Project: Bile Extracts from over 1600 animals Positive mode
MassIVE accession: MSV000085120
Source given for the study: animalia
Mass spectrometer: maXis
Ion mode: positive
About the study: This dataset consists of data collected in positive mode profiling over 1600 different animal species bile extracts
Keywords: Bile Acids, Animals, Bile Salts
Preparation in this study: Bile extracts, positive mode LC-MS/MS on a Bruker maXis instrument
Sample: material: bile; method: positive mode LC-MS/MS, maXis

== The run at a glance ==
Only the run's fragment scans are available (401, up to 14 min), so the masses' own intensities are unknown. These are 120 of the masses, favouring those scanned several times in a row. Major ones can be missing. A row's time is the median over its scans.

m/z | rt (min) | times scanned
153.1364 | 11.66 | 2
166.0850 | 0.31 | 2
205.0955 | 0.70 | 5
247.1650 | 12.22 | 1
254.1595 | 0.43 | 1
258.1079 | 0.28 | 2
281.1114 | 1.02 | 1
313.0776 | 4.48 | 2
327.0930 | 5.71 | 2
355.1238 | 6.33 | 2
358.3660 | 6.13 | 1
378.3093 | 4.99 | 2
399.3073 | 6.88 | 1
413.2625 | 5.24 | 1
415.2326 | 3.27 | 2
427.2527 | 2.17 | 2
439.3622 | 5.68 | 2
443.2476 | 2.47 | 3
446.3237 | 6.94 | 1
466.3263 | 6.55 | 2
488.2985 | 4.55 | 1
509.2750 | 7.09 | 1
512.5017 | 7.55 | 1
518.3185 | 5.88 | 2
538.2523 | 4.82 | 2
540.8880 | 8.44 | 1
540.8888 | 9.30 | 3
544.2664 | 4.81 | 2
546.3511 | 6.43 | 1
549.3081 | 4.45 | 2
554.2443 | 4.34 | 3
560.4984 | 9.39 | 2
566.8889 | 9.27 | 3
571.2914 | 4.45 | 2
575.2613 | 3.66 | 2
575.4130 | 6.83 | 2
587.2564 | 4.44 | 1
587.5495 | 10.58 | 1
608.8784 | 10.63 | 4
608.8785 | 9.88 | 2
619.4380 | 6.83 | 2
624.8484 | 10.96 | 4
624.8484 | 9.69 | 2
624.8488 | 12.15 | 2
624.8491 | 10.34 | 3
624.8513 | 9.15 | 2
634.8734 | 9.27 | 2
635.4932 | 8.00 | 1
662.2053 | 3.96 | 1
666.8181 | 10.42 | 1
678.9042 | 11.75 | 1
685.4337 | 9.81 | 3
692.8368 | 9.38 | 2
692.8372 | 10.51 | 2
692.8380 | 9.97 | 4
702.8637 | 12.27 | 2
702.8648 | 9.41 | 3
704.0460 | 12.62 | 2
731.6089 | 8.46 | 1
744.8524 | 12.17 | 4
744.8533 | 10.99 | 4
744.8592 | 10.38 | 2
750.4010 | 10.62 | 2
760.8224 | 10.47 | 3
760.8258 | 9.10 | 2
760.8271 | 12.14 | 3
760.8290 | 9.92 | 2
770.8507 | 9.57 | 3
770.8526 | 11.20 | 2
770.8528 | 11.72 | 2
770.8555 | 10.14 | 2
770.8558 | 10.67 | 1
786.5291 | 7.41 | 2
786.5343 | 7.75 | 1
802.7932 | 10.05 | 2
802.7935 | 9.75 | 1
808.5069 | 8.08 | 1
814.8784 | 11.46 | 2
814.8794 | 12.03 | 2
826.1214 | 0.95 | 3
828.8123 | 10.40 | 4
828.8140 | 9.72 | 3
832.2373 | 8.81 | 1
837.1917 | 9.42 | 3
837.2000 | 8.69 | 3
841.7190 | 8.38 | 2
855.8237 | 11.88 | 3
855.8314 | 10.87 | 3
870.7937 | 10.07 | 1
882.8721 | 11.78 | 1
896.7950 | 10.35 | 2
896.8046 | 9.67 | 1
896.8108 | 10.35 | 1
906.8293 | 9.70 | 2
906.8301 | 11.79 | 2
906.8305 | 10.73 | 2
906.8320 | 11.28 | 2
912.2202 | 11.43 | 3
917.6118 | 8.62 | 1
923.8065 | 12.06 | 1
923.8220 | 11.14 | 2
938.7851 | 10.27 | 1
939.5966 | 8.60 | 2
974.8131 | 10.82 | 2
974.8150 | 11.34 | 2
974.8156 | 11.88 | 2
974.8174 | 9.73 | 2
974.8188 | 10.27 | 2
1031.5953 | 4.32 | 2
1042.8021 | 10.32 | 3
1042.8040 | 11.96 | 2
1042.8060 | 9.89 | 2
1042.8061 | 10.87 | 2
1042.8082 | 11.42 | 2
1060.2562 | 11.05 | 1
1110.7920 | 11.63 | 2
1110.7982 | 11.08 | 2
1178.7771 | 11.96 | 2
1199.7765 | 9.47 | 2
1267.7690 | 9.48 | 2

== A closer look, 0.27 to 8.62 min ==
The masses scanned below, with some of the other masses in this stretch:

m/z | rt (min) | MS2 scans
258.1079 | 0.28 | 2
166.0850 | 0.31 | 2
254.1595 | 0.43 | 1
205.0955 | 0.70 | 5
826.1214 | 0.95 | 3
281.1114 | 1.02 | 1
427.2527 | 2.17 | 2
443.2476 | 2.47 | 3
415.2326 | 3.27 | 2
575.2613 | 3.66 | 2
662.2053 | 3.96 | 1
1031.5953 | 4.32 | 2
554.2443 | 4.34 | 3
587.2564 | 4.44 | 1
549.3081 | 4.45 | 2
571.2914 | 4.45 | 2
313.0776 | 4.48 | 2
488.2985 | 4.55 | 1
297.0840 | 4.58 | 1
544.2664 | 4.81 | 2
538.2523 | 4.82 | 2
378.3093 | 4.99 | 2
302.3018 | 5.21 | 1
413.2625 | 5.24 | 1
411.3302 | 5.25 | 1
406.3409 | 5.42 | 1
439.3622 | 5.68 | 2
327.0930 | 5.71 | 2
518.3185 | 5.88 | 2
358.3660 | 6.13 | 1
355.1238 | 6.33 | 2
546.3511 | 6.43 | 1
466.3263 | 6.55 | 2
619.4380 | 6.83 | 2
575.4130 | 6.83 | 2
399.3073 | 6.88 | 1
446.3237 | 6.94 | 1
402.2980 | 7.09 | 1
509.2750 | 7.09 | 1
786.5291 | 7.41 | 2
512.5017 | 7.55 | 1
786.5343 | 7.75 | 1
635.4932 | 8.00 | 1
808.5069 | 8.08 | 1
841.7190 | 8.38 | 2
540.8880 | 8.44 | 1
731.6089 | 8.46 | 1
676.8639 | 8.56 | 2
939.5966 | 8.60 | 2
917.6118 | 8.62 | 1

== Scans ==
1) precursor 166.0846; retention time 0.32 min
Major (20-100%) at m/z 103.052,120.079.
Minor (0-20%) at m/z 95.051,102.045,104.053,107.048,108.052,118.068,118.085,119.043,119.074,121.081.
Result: Tentative composition C9H12NO2+. A better scan would help confirm this. Much of the strong signal is not assigned to this ion.

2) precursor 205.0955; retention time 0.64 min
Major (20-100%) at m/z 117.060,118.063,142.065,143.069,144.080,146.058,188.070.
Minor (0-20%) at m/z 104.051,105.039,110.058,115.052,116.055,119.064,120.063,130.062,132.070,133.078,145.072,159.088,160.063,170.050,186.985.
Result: [M+H]+ of C11H12N2O2; best candidate, uncertain: Tryptophan, NC(Cc1c[nH]c2ccccc12)C(=O)O. Estimated probability 0.69.
Peak assignments:
  110.058 C6H8NO+
  115.052 C9H7+
  118.063 C8H8N+
  142.065 C10H8N+
  144.080 C10H10N+
  146.058 C9H8NO+
  188.070 C11H10NO2+
Candidates for C11H12N2O2 [M+H]+, with the chance of each:
  Tryptophan, NC(Cc1c[nH]c2ccccc12)C(=O)O 69%
  not listed 31%

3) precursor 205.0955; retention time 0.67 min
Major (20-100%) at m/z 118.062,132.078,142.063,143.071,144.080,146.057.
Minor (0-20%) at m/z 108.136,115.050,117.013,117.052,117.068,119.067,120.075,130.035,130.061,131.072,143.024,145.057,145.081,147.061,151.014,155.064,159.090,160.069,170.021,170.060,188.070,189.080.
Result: Composition C11H13N2O2+; not identified further. A better scan would help confirm this. Much of the strong signal is not assigned to this ion.

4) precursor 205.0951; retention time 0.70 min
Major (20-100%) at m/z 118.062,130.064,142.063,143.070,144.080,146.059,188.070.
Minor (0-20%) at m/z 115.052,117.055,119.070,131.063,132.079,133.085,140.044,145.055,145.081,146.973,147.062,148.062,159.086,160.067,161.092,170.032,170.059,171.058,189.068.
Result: Likely Tryptophan, NC(Cc1c[nH]c2ccccc12)C(=O)O (C11H12N2O2, [M+H]+). Estimated probability 0.71.
Peak assignments:
  115.052 C9H7+
  130.064 C9H8N+ indolylmethyl (quinolinium)
  132.079 C9H10N+
  142.063 C10H8N+
  144.080 C10H10N+
  146.059 C9H8NO+
  170.059 C11H8NO+
  188.070 C11H10NO2+
Candidates for C11H12N2O2 [M+H]+, with the chance of each:
  Tryptophan, NC(Cc1c[nH]c2ccccc12)C(=O)O 71%
  not listed 29%

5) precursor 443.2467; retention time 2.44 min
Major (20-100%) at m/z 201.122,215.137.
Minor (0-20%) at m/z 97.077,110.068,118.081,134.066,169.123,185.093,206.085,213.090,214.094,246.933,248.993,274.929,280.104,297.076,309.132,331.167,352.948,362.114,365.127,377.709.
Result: C20H35N4O7+; most likely C20H34N4O7 as [M+H]+. No structure assigned. A better scan would help confirm this. Estimated probability 0.80.
Peak assignments:
  97.077 C5H9N2+
  185.093 C8H13N2O3+
  201.122 C9H17N2O3+
  213.090 C14H13O2+
  215.137 C10H19N2O3+
  309.132 C16H21O6+
  331.167 C18H23N2O4+

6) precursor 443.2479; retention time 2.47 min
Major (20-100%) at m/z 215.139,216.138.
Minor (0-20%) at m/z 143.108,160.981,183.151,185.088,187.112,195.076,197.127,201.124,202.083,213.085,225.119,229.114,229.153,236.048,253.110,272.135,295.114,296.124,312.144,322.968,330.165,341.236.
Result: C20H35N4O7+; most likely C20H34N4O7 as [M+H]+. No structure assigned. Estimated probability 0.80.
Peak assignments:
  197.127 C10H17N2O2+
  201.124 C9H17N2O3+
  213.085 C9H13N2O4+
  215.139 C10H19N2O3+
  216.138 C14H18NO+
  225.119 C6H17N4O5+
  229.114 C5H17N4O6+
  229.153 C11H21N2O3+
  253.110 C7H17N4O6+
  295.114 C15H19O6+

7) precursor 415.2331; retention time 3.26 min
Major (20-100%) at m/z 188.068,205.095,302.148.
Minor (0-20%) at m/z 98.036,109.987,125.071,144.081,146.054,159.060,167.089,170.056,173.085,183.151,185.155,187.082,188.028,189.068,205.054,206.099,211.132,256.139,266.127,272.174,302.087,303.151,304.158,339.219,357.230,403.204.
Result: [M+H]+ of C22H30N4O4; a weak lead is CCC(C)C(N)C(=O)N1CCCC1C(=O)NC(Cc1c[nH]c2ccccc12)C(=O)O or something close to it. Estimated probability 0.52. Likely class: Carboxylic acids and derivatives.
Peak assignments:
  188.068 C11H10NO2+
  205.095 C11H13N2O2+
  211.132 C12H19O3+
  302.148 C16H20N3O3+
Candidates for C22H30N4O4 [M+H]+, with the chance of each:
  CCC(C)C(N)C(=O)N1CCCC1C(=O)NC(Cc1c[nH]c2ccccc12)C(=O)O 24%
  CC(C)CC(N)C(=O)N1CCCC1C(=O)NC(Cc1c[nH]c2ccccc12)C(=O)O 16%
  not listed 60%

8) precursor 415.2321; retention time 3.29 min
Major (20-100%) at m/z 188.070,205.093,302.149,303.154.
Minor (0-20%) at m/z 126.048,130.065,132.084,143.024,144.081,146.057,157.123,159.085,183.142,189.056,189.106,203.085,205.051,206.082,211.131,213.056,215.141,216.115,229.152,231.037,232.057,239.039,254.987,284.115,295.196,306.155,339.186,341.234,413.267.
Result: [M+H]+ of C22H30N4O4; a weak lead is CCC(C)C(N)C(=O)N1CCCC1C(=O)NC(Cc1c[nH]c2ccccc12)C(=O)O or something close to it. Estimated probability 0.52.
Peak assignments:
  159.085 C5H11N4O2+
  188.070 C11H10NO2+
  205.093 C6H13N4O4+
  211.131 C12H19O3+
  215.141 C15H19O+
  229.152 C11H21N2O3+
Candidates for C22H30N4O4 [M+H]+, with the chance of each:
  CCC(C)C(N)C(=O)N1CCCC1C(=O)NC(Cc1c[nH]c2ccccc12)C(=O)O 24%
  CC(C)CC(N)C(=O)N1CCCC1C(=O)NC(Cc1c[nH]c2ccccc12)C(=O)O 16%
  not listed 60%

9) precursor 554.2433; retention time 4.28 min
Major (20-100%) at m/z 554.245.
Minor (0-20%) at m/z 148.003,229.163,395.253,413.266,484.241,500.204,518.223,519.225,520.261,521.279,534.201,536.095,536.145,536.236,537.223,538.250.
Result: Tentative composition C29H36N3O8+. A better scan would help confirm this. Estimated probability 0.73.
Peak assignments:
  395.253 C26H35O3+
  484.241 C26H34N3O6+
  500.204 C25H30N3O8+
  518.223 C29H32N3O6+
  536.236 C29H34N3O7+
  537.223 C29H33N2O8+
  554.245 C29H36N3O8+ precursor

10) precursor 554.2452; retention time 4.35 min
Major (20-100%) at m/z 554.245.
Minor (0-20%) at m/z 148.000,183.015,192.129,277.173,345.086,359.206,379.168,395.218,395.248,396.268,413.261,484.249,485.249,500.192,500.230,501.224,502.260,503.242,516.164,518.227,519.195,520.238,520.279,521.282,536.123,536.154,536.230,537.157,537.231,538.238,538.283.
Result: Tentative composition C29H36N3O8+. A better scan would help confirm this. Estimated probability 0.73.
Peak assignments:
  277.173 C12H25N2O5+
  379.168 C27H23O2+
  395.248 C28H31N2+
  413.261 C28H33N2O+
  501.224 C26H33N2O8+
  518.227 C29H32N3O6+
  554.245 C29H36N3O8+ precursor

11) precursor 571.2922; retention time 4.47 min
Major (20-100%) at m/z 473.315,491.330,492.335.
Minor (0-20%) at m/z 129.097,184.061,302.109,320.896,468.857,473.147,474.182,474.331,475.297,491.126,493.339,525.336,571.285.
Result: Tentative composition C27H48NaO9S+. A better scan would help confirm this. Estimated probability 0.78.
Peak assignments:
  491.330 C27H48NaO6+
  571.285 C27H48NaO9S+ precursor
Candidates for C27H48O9S [M+Na]+, with the chance of each:
  5beta-scymnol sulfate, CC(CCC(O)C(CO)COS(=O)(=O)O)C1CCC2C3C(O)CC4CC(O)CCC4(C)C3CC(O)C12C 15%
  CC(CO)CCCC(C)C1C(O)C(OS(=O)(=O)O)C2C3CC(O)C4(O)CC(O)CCC4(C)C3CCC12C 3%
  not listed 82%

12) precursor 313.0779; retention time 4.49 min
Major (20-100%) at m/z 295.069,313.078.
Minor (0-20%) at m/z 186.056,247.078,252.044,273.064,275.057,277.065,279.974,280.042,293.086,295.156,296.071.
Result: Likely 5-Hydroxyflunixin, Cc1c(Nc2ncc(O)cc2C(=O)O)cccc1C(F)(F)F (C14H11F3N2O3, [M+H]+). Estimated probability 0.88.
Peak assignments:
  295.069 C14H10F3N2O2+
  313.078 C14H12F3N2O3+ precursor
Candidates for C14H11F3N2O3 [M+H]+, with the chance of each:
  5-Hydroxyflunixin, Cc1c(Nc2ncc(O)cc2C(=O)O)cccc1C(F)(F)F 88%
  not listed 12%

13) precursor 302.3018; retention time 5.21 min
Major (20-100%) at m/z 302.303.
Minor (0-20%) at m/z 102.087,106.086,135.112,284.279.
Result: Tentative composition C18H40NO2+.

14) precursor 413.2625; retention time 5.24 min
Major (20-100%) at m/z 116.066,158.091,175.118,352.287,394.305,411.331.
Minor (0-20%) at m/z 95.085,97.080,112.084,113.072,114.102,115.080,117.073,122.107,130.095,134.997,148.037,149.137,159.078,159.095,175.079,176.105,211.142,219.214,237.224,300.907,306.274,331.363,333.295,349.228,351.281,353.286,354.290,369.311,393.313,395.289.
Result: Tentative composition C24H38NaO4+. A better scan would help confirm this. Much of the strong signal is not assigned to this ion.

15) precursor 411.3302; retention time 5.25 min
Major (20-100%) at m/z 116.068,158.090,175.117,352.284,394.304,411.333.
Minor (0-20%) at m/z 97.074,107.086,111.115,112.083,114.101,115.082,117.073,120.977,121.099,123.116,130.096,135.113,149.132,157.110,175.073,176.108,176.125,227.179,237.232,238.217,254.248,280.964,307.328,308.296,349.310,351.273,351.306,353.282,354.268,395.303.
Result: A weak lead: FA 16:1 amide of arginine, C22H42N4O3, [M+H]+. Estimated probability 0.62.
Peak assignments:
  114.101 C5H12N3+
  123.116 C9H15+
  130.096 C5H12N3O+
  135.113 C5H15N2O2+
  158.090 C6H12N3O2+
  175.117 C6H15N4O2+
  176.108 C11H14NO+
  254.248 C16H32NO+
  308.296 C20H38NO+
  351.306 C20H39N4O+
  352.284 C21H38NO3+
  353.282 C20H37N2O3+
  394.304 C22H40N3O3+
  395.303 C21H39N4O3+
  411.333 C22H43N4O3+ precursor

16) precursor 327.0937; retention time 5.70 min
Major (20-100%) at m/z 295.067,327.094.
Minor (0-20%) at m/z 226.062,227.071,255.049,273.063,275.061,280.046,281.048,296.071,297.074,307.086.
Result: C15H14F3N2O3+; most likely C15H13F3N2O3 as [M+H]+. No structure assigned. Estimated probability 0.74.
Peak assignments:
  295.067 C14H10F3N2O2+
  327.094 C15H14F3N2O3+ precursor
Candidates for C15H13F3N2O3 [M+H]+, with the chance of each:
  COC(=O)c1cccnc1Nc1ccc(OC)c(C(F)(F)F)c1 46%
  not listed 54%

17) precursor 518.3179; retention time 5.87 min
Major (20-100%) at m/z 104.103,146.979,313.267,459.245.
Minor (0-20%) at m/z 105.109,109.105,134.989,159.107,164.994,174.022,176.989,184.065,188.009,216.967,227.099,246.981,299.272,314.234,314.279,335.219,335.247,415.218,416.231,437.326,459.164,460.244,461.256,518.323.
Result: A weak lead: LPC 16:0, C24H50NO7P, [M+Na]+. Estimated probability 0.59.
Peak assignments:
  459.245 C21H41NaO7P+
  460.244 C20H40NNaO7P+
  518.323 C24H50NNaO7P+ precursor

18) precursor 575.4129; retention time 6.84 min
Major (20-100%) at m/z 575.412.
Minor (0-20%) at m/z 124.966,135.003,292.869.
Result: Tentative composition C30H60N2O6P+. A better scan would help confirm this.

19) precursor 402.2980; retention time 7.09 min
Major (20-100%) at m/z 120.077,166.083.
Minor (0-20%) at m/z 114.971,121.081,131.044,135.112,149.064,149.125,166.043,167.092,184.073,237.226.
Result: A weak lead: FA 16:1 amide of phenylalanine, C25H39NO3, [M+H]+. Estimated probability 0.50.
Peak assignments:
  166.083 C9H12NO2+

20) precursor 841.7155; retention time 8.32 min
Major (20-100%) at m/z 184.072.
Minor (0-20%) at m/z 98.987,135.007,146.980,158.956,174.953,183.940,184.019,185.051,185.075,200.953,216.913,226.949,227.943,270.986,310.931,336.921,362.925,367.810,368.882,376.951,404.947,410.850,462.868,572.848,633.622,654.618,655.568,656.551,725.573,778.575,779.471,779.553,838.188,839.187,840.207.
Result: Likely the lipid SM 44:2;O2 (C49H97N2O6P, [M+H]+). Estimated probability 0.76.
Peak assignments:
  184.072 C5H15NO4P+

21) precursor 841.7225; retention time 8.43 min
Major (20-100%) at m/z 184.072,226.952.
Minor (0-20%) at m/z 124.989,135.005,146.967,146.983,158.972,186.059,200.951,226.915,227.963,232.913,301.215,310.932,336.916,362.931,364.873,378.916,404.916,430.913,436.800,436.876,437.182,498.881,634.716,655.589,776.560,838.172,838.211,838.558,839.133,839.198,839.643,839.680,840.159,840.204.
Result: A weak lead: SM 44:2;O2, C49H97N2O6P, [M+H]+. A better scan would help confirm this. Estimated probability 0.62.
Peak assignments:
  146.983 C4H4O4P+
  184.072 C5H15NO4P+

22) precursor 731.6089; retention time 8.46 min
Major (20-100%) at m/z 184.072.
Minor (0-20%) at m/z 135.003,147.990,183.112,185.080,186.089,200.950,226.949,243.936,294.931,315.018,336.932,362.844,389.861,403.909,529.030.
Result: Tentative composition C41H84N2O6P+. A better scan would help confirm this. Estimated probability 0.53.
Peak assignments:
  184.072 C5H15NO4P+

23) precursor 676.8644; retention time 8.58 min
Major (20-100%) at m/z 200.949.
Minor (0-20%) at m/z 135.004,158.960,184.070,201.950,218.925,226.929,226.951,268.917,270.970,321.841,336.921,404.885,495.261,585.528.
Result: Reads as inorganic or metal-containing ion. Estimated probability 0.80.

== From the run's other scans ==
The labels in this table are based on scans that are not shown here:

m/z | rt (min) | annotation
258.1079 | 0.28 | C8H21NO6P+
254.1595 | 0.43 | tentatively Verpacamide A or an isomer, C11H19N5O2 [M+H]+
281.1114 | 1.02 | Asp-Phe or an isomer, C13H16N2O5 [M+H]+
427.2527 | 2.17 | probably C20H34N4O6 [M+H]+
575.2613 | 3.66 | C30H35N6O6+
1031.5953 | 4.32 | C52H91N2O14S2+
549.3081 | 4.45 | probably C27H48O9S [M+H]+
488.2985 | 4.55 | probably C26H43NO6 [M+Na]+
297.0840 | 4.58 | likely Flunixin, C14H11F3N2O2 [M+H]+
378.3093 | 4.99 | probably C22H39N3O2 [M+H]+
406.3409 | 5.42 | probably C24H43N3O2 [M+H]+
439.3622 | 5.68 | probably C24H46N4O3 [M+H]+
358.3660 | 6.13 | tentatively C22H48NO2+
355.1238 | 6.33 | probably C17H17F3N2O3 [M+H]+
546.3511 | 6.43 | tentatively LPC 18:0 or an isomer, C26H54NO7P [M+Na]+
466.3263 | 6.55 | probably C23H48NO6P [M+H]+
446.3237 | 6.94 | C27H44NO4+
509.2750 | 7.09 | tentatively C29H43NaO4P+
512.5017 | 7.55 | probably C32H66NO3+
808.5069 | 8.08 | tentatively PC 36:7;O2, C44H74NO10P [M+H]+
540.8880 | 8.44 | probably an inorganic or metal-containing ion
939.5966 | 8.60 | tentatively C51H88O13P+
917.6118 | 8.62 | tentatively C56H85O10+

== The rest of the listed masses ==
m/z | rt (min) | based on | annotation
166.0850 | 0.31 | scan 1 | tentatively C9H12NO2+ (the spectrum may be mixed)
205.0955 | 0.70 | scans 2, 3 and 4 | likely Tryptophan, C11H12N2O2 [M+H]+
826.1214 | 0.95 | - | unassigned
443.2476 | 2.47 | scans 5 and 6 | probably C20H34N4O7 [M+H]+
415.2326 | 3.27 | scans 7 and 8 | tentatively CCC(C)C(N)C(=O)N1CCCC1C(=O)NC(Cc1c[nH]c2ccccc12)C(=O)O or an isomer, C22H30N4O4 [M+H]+
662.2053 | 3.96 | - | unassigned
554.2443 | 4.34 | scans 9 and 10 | tentatively C29H36N3O8+
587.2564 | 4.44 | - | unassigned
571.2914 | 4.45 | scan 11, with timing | probably [M+Na]+ of the molecule that gives 549.3081 (C27H48O9S)
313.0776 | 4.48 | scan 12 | likely 5-Hydroxyflunixin, C14H11F3N2O3 [M+H]+
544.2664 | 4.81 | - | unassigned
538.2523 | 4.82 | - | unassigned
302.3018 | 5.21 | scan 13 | tentatively C18H40NO2+
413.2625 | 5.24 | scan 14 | tentatively C24H38NaO4+ (the spectrum may be mixed)
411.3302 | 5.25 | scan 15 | tentatively FA 16:1 amide of arginine, C22H42N4O3 [M+H]+
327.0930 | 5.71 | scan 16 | probably C15H13F3N2O3 [M+H]+
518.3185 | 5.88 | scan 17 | tentatively LPC 16:0, C24H50NO7P [M+Na]+
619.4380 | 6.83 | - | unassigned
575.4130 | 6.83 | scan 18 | tentatively C30H60N2O6P+
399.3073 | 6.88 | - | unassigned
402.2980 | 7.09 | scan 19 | tentatively FA 16:1 amide of phenylalanine, C25H39NO3 [M+H]+
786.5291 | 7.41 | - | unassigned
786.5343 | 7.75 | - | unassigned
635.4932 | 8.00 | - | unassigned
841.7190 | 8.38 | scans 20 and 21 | likely SM 44:2;O2, C49H97N2O6P [M+H]+
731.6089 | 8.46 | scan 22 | tentatively C41H84N2O6P+
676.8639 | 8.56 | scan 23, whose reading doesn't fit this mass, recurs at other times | unassigned (perhaps background, or a peak's tail)

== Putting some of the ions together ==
- At 4.45 min, 2 masses probably come from one molecule, C27H48O9S: 549.3081 [M+H]+ and 571.2914 [M+Na]+.